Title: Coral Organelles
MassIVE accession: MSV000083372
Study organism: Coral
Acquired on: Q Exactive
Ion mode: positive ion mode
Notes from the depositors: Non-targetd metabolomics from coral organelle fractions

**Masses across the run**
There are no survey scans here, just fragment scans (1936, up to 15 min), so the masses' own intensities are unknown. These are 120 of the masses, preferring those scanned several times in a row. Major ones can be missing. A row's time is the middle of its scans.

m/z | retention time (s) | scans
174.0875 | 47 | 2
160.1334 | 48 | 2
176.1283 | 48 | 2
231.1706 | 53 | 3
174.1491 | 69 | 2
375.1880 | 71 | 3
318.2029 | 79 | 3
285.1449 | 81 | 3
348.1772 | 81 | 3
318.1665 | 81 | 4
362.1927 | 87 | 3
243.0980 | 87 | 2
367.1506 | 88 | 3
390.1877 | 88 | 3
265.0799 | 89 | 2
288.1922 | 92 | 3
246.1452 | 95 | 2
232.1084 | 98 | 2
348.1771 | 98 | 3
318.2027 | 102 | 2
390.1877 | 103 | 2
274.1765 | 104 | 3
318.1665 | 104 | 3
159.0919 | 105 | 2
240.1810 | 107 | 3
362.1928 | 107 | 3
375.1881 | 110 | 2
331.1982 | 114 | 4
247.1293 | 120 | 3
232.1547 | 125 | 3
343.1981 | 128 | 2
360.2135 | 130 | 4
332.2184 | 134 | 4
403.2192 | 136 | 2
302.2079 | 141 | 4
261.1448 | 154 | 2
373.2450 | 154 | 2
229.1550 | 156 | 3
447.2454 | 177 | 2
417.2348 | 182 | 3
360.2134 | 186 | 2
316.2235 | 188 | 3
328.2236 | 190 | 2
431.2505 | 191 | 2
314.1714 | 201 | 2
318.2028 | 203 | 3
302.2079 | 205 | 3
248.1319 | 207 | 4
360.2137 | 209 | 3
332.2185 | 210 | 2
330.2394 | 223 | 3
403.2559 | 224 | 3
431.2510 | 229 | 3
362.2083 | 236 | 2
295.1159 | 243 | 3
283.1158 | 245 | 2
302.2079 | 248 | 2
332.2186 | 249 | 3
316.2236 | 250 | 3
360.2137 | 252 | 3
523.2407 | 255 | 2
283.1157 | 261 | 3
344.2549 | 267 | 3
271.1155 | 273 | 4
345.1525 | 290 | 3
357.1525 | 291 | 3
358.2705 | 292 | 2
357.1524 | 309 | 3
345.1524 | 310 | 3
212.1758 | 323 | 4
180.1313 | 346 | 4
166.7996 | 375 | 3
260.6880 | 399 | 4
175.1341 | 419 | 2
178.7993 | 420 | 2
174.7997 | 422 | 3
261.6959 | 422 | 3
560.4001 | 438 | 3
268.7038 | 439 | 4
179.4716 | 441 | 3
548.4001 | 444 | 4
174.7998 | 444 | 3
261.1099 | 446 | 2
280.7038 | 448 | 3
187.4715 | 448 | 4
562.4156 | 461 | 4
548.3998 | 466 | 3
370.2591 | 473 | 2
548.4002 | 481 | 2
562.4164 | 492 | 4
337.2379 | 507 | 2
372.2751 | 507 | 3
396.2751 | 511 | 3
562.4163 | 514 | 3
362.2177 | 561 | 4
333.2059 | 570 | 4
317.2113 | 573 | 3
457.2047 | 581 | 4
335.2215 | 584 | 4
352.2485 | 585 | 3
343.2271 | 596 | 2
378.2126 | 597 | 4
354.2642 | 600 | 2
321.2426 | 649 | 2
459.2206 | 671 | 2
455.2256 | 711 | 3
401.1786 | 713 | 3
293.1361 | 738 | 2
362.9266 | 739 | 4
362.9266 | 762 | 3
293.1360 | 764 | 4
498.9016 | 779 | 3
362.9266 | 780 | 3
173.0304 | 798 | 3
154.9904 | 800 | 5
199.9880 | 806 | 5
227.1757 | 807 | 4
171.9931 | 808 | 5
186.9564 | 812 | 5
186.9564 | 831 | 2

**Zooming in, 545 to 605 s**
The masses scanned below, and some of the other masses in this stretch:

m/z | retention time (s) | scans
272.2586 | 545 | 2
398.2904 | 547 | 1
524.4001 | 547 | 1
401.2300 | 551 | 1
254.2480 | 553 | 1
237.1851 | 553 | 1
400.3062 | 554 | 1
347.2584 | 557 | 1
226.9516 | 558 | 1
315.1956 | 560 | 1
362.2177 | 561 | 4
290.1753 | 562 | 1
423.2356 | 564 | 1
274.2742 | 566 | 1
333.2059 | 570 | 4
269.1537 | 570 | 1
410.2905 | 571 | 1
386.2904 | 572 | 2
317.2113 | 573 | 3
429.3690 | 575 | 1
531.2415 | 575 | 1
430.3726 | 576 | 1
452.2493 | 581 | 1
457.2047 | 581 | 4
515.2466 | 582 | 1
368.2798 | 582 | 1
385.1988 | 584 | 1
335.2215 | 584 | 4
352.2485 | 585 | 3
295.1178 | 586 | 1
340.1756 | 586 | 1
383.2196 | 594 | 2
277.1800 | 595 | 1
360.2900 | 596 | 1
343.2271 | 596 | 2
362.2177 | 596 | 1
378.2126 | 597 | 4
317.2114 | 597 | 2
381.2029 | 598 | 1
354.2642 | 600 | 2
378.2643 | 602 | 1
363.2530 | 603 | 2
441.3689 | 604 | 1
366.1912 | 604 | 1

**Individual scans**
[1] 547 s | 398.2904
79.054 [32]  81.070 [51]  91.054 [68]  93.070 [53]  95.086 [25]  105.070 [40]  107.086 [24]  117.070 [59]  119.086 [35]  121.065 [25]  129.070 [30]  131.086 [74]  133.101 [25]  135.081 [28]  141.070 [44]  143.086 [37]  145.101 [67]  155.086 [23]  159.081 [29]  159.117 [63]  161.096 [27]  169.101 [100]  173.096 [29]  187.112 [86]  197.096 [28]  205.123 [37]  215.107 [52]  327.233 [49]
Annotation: Ion formula C22H40NO5+; adduct and structure open. Confidence 1.00.
Peaks:
  327.233 C22H31O2+
  215.107 C14H15O2+
  205.123 C13H17O2+
  197.096 C14H13O+
  187.112 C13H15O+
  173.096 C12H13O+
  169.101 C13H13+
  161.096 C11H13O+
  159.117 C12H15+
  159.081 C11H11O+
  155.086 C12H11+
  145.101 C11H13+
  143.086 C11H11+
  141.070 C11H9+
  135.081 C9H11O+
  133.101 C10H13+
  131.086 C10H11+
  129.070 C10H9+
  121.065 C8H9O+
  119.086 C9H11+
  117.070 C9H9+
  107.086 C8H11+
  105.070 C8H9+
  95.086 C7H11+
  93.070 C7H9+
  91.054 C7H7+
  81.070 C6H9+
  79.054 C6H7+

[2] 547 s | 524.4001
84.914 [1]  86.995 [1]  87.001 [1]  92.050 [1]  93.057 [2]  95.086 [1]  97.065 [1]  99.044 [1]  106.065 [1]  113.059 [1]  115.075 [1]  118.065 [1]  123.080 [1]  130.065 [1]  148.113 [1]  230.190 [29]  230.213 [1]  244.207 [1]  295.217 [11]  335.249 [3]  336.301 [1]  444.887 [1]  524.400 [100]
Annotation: Tentative composition C36H50N3+. Confidence 0.79.
Ranked candidates for C36H50N3 [M]+:
  C(=CCc1cccnc1)CCCCCCCC[n+]1cccc(CCCCCCC=CCCc2cccnc2)c1 0.12
  something else 0.88
Peaks:
  524.400 precursor
  335.249 C23H31N2+
  295.217 C20H27N2+
  244.207 C17H26N+
  230.190 C16H24N+
  106.065 C7H8N+
  92.050 C6H6N+

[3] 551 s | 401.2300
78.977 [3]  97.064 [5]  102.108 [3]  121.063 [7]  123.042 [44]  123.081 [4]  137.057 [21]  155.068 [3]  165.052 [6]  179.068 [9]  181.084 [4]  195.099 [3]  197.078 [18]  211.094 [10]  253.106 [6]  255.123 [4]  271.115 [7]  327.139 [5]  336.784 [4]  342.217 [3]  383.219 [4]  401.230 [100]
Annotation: Low-mass fragments fit 123.081 C8H11O+. Formula candidates: C22H34NaO5+, score 0.23. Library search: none.

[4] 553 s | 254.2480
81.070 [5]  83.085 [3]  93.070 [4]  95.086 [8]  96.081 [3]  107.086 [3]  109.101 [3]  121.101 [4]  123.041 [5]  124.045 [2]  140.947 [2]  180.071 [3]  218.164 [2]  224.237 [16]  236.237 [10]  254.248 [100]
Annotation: Ion formula C16H32NO+; adduct and structure open. Confidence 0.99.
Peaks:
  254.248 precursor
  236.237 C16H30N+ (loss of H2O)
  224.237 C15H30N+ (loss of CH2O)
  121.101 C9H13+
  109.101 C8H13+
  107.086 C8H11+
  96.081 C6H10N+
  95.086 C7H11+
  93.070 C7H9+
  83.085 C6H11+
  81.070 C6H9+

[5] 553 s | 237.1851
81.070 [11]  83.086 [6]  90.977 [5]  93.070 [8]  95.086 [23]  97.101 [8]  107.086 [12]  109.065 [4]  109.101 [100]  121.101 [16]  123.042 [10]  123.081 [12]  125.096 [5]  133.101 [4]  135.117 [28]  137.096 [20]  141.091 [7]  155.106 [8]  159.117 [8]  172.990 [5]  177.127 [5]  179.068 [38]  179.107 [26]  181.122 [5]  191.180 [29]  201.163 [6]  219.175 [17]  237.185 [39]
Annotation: Ion C15H25O2+, likely [M+H]+ of C15H24O2; structure open. Confidence 0.91.
Ranked candidates for C15H24O2 [M+H]+:
  farnesoic acid, CC(C)=CCCC(C)=CCCC(C)=CC(=O)O 0.39
  Sanghuanglin, C=C1CCCC(C)(C)C1CCC(C)=CC(=O)O 0.05
  CC1(C)CC2C1CCC1(C(=O)O)CCC2(C)C1 0.04
  something else 0.52
Peaks:
  237.185 precursor
  219.175 C15H23O+ (loss of H2O)
  201.163 C15H21+ (loss of 2 H2O)
  191.180 C14H23+ (loss of CH2O2)
  181.122 C11H17O2+ (loss of C4H8)
  179.107 C11H15O2+ (loss of C4H10)
  177.127 C12H17O+ (loss of C3H8O)
  159.117 C12H15+
  155.106 C9H15O2+ (loss of C6H10)
  141.091 C8H13O2+ (loss of C7H12)
  137.096 C9H13O+
  135.117 C10H15+
  133.101 C10H13+
  125.096 C8H13O+
  123.081 C8H11O+
  121.101 C9H13+
  109.101 C8H13+
  109.065 C7H9O+
  107.086 C8H11+
  97.101 C7H13+
  95.086 C7H11+
  93.070 C7H9+
  83.086 C6H11+
  81.070 C6H9+

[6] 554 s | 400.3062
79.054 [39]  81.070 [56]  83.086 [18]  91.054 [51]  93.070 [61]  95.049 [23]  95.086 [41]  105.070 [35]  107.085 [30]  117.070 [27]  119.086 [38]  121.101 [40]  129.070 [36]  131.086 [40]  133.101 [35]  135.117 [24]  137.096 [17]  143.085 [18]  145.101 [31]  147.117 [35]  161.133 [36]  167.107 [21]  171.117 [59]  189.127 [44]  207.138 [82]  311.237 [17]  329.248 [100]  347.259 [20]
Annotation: Ion formula C22H42NO5+; adduct and structure open. Confidence 0.99.
Peaks:
  347.259 C22H35O3+ (loss of 2 H2O + NH3)
  329.248 C22H33O2+
  311.237 C22H31O+
  207.138 C13H19O2+
  189.127 C13H17O+
  171.117 C13H15+
  167.107 C10H15O2+
  161.133 C12H17+
  147.117 C11H15+
  145.101 C11H13+
  143.085 C11H11+
  137.096 C9H13O+
  135.117 C10H15+
  133.101 C10H13+
  131.086 C10H11+
  129.070 C10H9+
  121.101 C9H13+
  119.086 C9H11+
  117.070 C9H9+
  107.085 C8H11+
  105.070 C8H9+
  95.086 C7H11+
  95.049 C6H7O+
  93.070 C7H9+
  91.054 C7H7+
  83.086 C6H11+
  81.070 C6H9+
  79.054 C6H7+

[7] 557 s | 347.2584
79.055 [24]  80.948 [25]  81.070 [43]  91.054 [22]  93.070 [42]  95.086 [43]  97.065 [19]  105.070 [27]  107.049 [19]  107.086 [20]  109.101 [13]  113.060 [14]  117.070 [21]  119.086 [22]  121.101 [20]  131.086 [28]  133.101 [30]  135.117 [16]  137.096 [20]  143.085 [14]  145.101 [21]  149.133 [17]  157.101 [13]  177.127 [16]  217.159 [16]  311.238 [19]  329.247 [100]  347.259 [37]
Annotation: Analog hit: 8-[3-oxo-2-[(E)-pent-2-enyl]cyclopenten-1-yl]octanoic acid | CCC=CCC1=C(CCCCCCCC(=O)O)CCC1=O | [M+H]+ | delta +54.0470 | +C4H6. Formula C22H34O3, [M+H]+. The scaffold is a hypothesis.
Peaks:
  347.259 precursor
  329.247 C22H33O2+ (loss of H2O)
  311.238 C22H31O+ (loss of 2 H2O)
  217.159 C15H21O+
  177.127 C12H17O+
  157.101 C12H13+
  149.133 C11H17+
  145.101 C11H13+
  143.085 C11H11+
  137.096 C9H13O+
  135.117 C10H15+
  133.101 C10H13+
  131.086 C10H11+
  121.101 C9H13+
  119.086 C9H11+
  117.070 C9H9+
  109.101 C8H13+
  107.086 C8H11+
  107.049 C7H7O+
  105.070 C8H9+
  97.065 C6H9O+
  95.086 C7H11+
  93.070 C7H9+
  91.054 C7H7+
  81.070 C6H9+
  79.055 C6H7+

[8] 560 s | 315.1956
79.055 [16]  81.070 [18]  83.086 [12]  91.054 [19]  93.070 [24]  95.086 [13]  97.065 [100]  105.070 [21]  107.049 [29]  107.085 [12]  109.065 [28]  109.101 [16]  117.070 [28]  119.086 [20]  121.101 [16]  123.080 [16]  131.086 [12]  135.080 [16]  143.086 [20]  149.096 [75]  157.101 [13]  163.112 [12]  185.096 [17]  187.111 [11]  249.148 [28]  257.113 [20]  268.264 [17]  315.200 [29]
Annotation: Ion formula C20H27O3+; adduct and structure open. Confidence 1.00.
Peaks:
  249.148 C15H21O3+ (loss of C5H6)
  187.111 C13H15O+
  185.096 C13H13O+
  163.112 C11H15O+
  157.101 C12H13+
  149.096 C10H13O+
  143.086 C11H11+
  135.080 C9H11O+
  131.086 C10H11+
  123.080 C8H11O+
  121.101 C9H13+
  119.086 C9H11+
  117.070 C9H9+
  109.101 C8H13+
  109.065 C7H9O+
  107.085 C8H11+
  107.049 C7H7O+
  105.070 C8H9+
  97.065 C6H9O+
  95.086 C7H11+
  93.070 C7H9+
  91.054 C7H7+
  83.086 C6H11+
  81.070 C6H9+
  79.055 C6H7+

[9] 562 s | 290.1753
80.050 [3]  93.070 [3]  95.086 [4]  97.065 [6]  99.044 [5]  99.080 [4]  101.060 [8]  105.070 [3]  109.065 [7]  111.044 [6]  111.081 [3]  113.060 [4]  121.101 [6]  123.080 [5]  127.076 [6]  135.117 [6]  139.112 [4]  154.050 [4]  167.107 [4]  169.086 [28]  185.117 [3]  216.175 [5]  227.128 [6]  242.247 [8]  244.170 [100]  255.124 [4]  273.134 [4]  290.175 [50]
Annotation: Ion formula C17H24NO3+; adduct and structure open. Confidence 0.99.
Peaks:
  290.175 precursor
  244.170 C16H22NO+ (loss of CH2O2)
  216.175 C15H22N+ (loss of C2H2O3)
  169.086 C9H13O3+
  167.107 C10H15O2+
  135.117 C10H15+
  127.076 C7H11O2+
  123.080 C8H11O+
  121.101 C9H13+
  111.044 C6H7O2+
  109.065 C7H9O+
  101.060 C5H9O2+
  99.044 C5H7O2+
  97.065 C6H9O+
  95.086 C7H11+

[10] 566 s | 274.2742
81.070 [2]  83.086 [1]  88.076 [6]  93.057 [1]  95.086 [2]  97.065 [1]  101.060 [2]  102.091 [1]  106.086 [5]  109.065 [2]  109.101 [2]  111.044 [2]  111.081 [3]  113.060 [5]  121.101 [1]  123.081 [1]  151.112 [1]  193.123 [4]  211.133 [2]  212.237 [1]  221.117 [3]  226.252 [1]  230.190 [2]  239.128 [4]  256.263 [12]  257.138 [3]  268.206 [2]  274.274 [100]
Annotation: Ion formula C16H36NO2+; adduct and structure open. Confidence 0.97.
Ranked candidates:
  Palmitic acid, CCCCCCCCCCCCCCCC(=O)O as [M+NH4]+ 0.25
  Lauryldiethanolamine, CCCCCCCCCCCCN(CCO)CCO as [M+H]+ 0.13
  something else 0.62
Peaks:
  274.274 precursor
  256.263 C16H34NO+ (loss of H2O)
  226.252 C15H32N+ (loss of CH4O2)
  212.237 C14H30N+ (loss of C2H6O2)
  121.101 C9H13+
  111.081 C7H11O+
  109.101 C8H13+
  106.086 C4H12NO2+
  102.091 C5H12NO+
  101.060 C5H9O2+
  97.065 C6H9O+
  95.086 C7H11+
  88.076 C4H10NO+
  83.086 C6H11+
  81.070 C6H9+

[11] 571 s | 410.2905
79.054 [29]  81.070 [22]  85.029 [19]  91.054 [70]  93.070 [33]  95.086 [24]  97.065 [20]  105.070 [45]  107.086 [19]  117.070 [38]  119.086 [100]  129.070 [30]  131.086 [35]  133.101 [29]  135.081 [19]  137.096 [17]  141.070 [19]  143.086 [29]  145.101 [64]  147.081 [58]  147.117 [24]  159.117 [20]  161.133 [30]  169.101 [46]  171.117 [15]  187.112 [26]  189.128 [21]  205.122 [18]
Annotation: Ion formula C23H40NO5+; adduct and structure open. Confidence 1.00.
Peaks:
  205.122 C13H17O2+
  189.128 C13H17O+
  187.112 C13H15O+
  171.117 C13H15+
  169.101 C13H13+
  161.133 C12H17+
  159.117 C12H15+
  147.117 C11H15+
  147.081 C10H11O+
  145.101 C11H13+
  143.086 C11H11+
  141.070 C11H9+
  137.096 C9H13O+
  135.081 C9H11O+
  133.101 C10H13+
  131.086 C10H11+
  129.070 C10H9+
  119.086 C9H11+
  117.070 C9H9+
  107.086 C8H11+
  105.070 C8H9+
  97.065 C6H9O+
  95.086 C7H11+
  93.070 C7H9+
  91.054 C7H7+
  85.029 C4H5O2+
  81.070 C6H9+
  79.054 C6H7+

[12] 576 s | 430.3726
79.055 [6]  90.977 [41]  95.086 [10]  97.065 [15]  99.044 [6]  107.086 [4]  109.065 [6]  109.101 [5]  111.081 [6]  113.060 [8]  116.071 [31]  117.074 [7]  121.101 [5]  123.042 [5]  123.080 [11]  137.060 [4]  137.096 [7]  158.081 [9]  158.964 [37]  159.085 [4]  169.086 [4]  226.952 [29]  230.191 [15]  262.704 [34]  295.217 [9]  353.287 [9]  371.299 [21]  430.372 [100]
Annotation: Tentative composition C24H49N2O4+. What was isolated is the M+1 isotope of that ion.

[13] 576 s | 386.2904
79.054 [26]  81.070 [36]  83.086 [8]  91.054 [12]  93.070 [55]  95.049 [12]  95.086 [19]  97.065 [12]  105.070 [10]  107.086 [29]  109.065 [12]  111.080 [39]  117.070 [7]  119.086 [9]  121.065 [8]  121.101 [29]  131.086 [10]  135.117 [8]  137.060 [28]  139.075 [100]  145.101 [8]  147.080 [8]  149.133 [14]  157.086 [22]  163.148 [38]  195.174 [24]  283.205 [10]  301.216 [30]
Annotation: Ion C21H40NO5+, likely [M+NH4]+ of C21H36O5; structure open. Confidence 0.97.
Peaks:
  301.216 C20H29O2+
  283.205 C20H27O+
  195.174 C13H23O+
  163.148 C12H19+
  157.086 C8H13O3+
  149.133 C11H17+
  147.080 C10H11O+
  145.101 C11H13+
  139.075 C8H11O2+
  137.060 C8H9O2+
  135.117 C10H15+
  131.086 C10H11+
  121.101 C9H13+
  121.065 C8H9O+
  119.086 C9H11+
  117.070 C9H9+
  111.080 C7H11O+
  109.065 C7H9O+
  107.086 C8H11+
  105.070 C8H9+
  97.065 C6H9O+
  95.086 C7H11+
  95.049 C6H7O+
  93.070 C7H9+
  91.054 C7H7+
  83.086 C6H11+
  81.070 C6H9+
  79.054 C6H7+

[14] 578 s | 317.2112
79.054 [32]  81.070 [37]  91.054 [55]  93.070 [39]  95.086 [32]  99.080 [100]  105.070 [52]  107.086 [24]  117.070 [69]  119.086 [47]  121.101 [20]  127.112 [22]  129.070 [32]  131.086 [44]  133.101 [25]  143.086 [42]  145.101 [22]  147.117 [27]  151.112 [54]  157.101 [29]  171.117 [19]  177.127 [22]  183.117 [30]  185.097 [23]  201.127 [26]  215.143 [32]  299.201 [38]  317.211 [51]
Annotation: Ion formula C20H29O3+; adduct and structure open. Confidence 1.00.
Peaks:
  317.211 precursor
  299.201 C20H27O2+ (loss of H2O)
  215.143 C15H19O+
  201.127 C14H17O+
  185.097 C13H13O+
  183.117 C14H15+
  177.127 C12H17O+
  171.117 C13H15+
  157.101 C12H13+
  151.112 C10H15O+
  147.117 C11H15+
  145.101 C11H13+
  143.086 C11H11+
  133.101 C10H13+
  131.086 C10H11+
  129.070 C10H9+
  127.112 C8H15O+
  121.101 C9H13+
  119.086 C9H11+
  117.070 C9H9+
  107.086 C8H11+
  105.070 C8H9+
  99.080 C6H11O+
  95.086 C7H11+
  93.070 C7H9+
  91.054 C7H7+
  81.070 C6H9+
  79.054 C6H7+

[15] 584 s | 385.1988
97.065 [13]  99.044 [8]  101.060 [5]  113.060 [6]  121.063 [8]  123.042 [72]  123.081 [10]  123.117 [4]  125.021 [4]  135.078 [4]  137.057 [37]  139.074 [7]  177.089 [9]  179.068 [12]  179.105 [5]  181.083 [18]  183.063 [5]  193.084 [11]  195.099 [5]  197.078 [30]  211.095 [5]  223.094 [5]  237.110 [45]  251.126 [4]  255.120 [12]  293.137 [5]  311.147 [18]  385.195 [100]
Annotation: Low-mass fragments fit 123.117 C9H15+, 123.081 C8H11O+, 113.060 C6H9O2+, 101.060 C5H9O2+, 99.044 C5H7O2+, 97.065 C6H9O+. Formula candidates: C21H30NaO5+, score 0.19. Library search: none.

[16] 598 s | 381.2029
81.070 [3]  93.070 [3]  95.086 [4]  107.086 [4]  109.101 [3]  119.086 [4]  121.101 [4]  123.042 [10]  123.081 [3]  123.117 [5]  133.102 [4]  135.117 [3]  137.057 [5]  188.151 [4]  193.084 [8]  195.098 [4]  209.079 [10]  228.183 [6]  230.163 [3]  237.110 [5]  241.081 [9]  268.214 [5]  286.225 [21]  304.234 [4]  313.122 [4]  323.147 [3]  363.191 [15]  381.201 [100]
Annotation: Neutral losses: H2O to 363.191. Low-mass fragments fit 135.117 C10H15+, 133.102 C10H13+, 123.117 C9H15+, 123.081 C8H11O+, 121.101 C9H13+, 119.086 C9H11+, 109.101 C8H13+, 107.086 C8H11+, 95.086 C7H11+, 93.070 C7H9+, 81.070 C6H9+. Formula: undetermined. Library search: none.

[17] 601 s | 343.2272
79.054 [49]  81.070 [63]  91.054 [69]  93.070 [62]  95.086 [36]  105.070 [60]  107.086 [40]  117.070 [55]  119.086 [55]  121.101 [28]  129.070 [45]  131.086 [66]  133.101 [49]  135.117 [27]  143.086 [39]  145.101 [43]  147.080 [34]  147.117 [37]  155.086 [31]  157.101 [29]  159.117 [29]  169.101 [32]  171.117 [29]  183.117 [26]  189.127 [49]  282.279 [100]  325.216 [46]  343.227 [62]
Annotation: Ion C22H31O3+, likely [M+H]+ of C22H30O3; structure open. Confidence 0.89.
Ranked candidates:
  Iloprost, CC#CCC(C)C(O)C=CC1C(O)CC2CC(=CCCCC(=O)O)CC21 as [M+H-H2O]+ 0.11
  CC12CCC3C(CC(O)C45CC4CCC35C)C1CCC21C=CC(=O)O1 as [M+H]+ 0.04
  CCC=CCC1OC1=CC=CCC=CCC=CCC=CCCC(=O)O as [M+H]+ 0.03
  something else 0.82
Peaks:
  343.227 precursor
  325.216 C22H29O2+ (loss of H2O)
  189.127 C13H17O+
  183.117 C14H15+
  171.117 C13H15+
  169.101 C13H13+
  159.117 C12H15+
  157.101 C12H13+
  155.086 C12H11+
  147.117 C11H15+
  147.080 C10H11O+
  145.101 C11H13+
  143.086 C11H11+
  135.117 C10H15+
  133.101 C10H13+
  131.086 C10H11+
  129.070 C10H9+
  121.101 C9H13+
  119.086 C9H11+
  117.070 C9H9+
  107.086 C8H11+
  105.070 C8H9+
  95.086 C7H11+
  93.070 C7H9+
  91.054 C7H7+
  81.070 C6H9+
  79.054 C6H7+

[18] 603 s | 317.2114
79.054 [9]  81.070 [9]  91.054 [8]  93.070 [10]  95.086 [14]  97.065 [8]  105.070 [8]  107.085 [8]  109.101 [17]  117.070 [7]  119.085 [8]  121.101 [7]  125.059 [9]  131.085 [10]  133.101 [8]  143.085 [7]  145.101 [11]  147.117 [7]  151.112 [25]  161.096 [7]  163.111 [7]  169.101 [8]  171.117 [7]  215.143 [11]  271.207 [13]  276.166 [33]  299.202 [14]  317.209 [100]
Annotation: Neutral losses: H2O to 299.202, CH2O2 to 271.207. Low-mass fragments fit 171.117 C13H15+, 169.101 C13H13+, 151.112 C10H15O+, 147.117 C11H15+, 145.101 C11H13+, 143.085 C11H11+, 133.101 C10H13+, 131.085 C10H11+, 121.101 C9H13+, 119.085 C9H11+, 117.070 C9H9+, 109.101 C8H13+, 107.085 C8H11+, 105.070 C8H9+, 97.065 C6H9O+, 95.086 C7H11+, 93.070 C7H9+, 91.054 C7H7+, 81.070 C6H9+, 79.054 C6H7+. Commonly read as 91.054 (benzyl or tropylium), though other structures fit. Formula: undetermined. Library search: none.

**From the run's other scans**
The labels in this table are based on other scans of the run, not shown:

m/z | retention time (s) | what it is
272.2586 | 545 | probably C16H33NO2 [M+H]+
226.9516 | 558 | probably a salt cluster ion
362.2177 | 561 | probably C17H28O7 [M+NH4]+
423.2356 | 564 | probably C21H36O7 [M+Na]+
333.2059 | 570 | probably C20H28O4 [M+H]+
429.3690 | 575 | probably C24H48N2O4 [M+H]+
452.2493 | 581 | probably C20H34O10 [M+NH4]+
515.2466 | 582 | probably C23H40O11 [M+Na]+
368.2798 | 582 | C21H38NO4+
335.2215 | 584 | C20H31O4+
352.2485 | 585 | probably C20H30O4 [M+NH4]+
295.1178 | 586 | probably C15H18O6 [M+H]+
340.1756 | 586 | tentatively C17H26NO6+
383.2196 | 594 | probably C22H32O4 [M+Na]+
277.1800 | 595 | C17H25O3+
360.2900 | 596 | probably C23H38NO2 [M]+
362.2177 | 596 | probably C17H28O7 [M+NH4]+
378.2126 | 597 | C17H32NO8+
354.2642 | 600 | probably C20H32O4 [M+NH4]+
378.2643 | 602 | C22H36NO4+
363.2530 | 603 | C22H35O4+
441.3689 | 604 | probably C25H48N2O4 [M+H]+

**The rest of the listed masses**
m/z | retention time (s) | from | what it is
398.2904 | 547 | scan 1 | C22H40NO5+
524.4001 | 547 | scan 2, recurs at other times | tentatively C36H50N3+ (perhaps background, or a peak's tail)
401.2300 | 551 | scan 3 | no label
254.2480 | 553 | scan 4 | C16H32NO+
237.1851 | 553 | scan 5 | probably C15H24O2 [M+H]+
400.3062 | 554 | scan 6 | C22H42NO5+
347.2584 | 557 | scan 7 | probably C22H34O3 [M+H]+
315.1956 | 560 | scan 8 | C20H27O3+
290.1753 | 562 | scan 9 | C17H24NO3+
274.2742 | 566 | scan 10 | C16H36NO2+
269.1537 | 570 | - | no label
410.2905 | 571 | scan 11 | C23H40NO5+
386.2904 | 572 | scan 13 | probably C21H36O5 [M+NH4]+
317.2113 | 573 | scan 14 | C20H29O3+
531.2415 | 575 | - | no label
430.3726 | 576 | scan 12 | perhaps an isotope peak of C24H49N2O4+
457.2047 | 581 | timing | probably [M+Na]+ of the molecule that gives 452.2493 (C20H34O10)
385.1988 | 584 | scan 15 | no label
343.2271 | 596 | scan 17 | probably C22H30O3 [M+H]+
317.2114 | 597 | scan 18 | no label
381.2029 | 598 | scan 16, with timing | probably [M+2Na-H]+ of the molecule that gives 354.2642 (C20H32O4)
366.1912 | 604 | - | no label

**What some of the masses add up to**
- At 581 s, 2 masses probably come from one molecule, C20H34O10: 452.2493 [M+NH4]+ and 457.2047 [M+Na]+.
- At 600 s, 2 masses probably come from one molecule, C20H32O4: 354.2642 [M+NH4]+ and 381.2029 [M+2Na-H]+.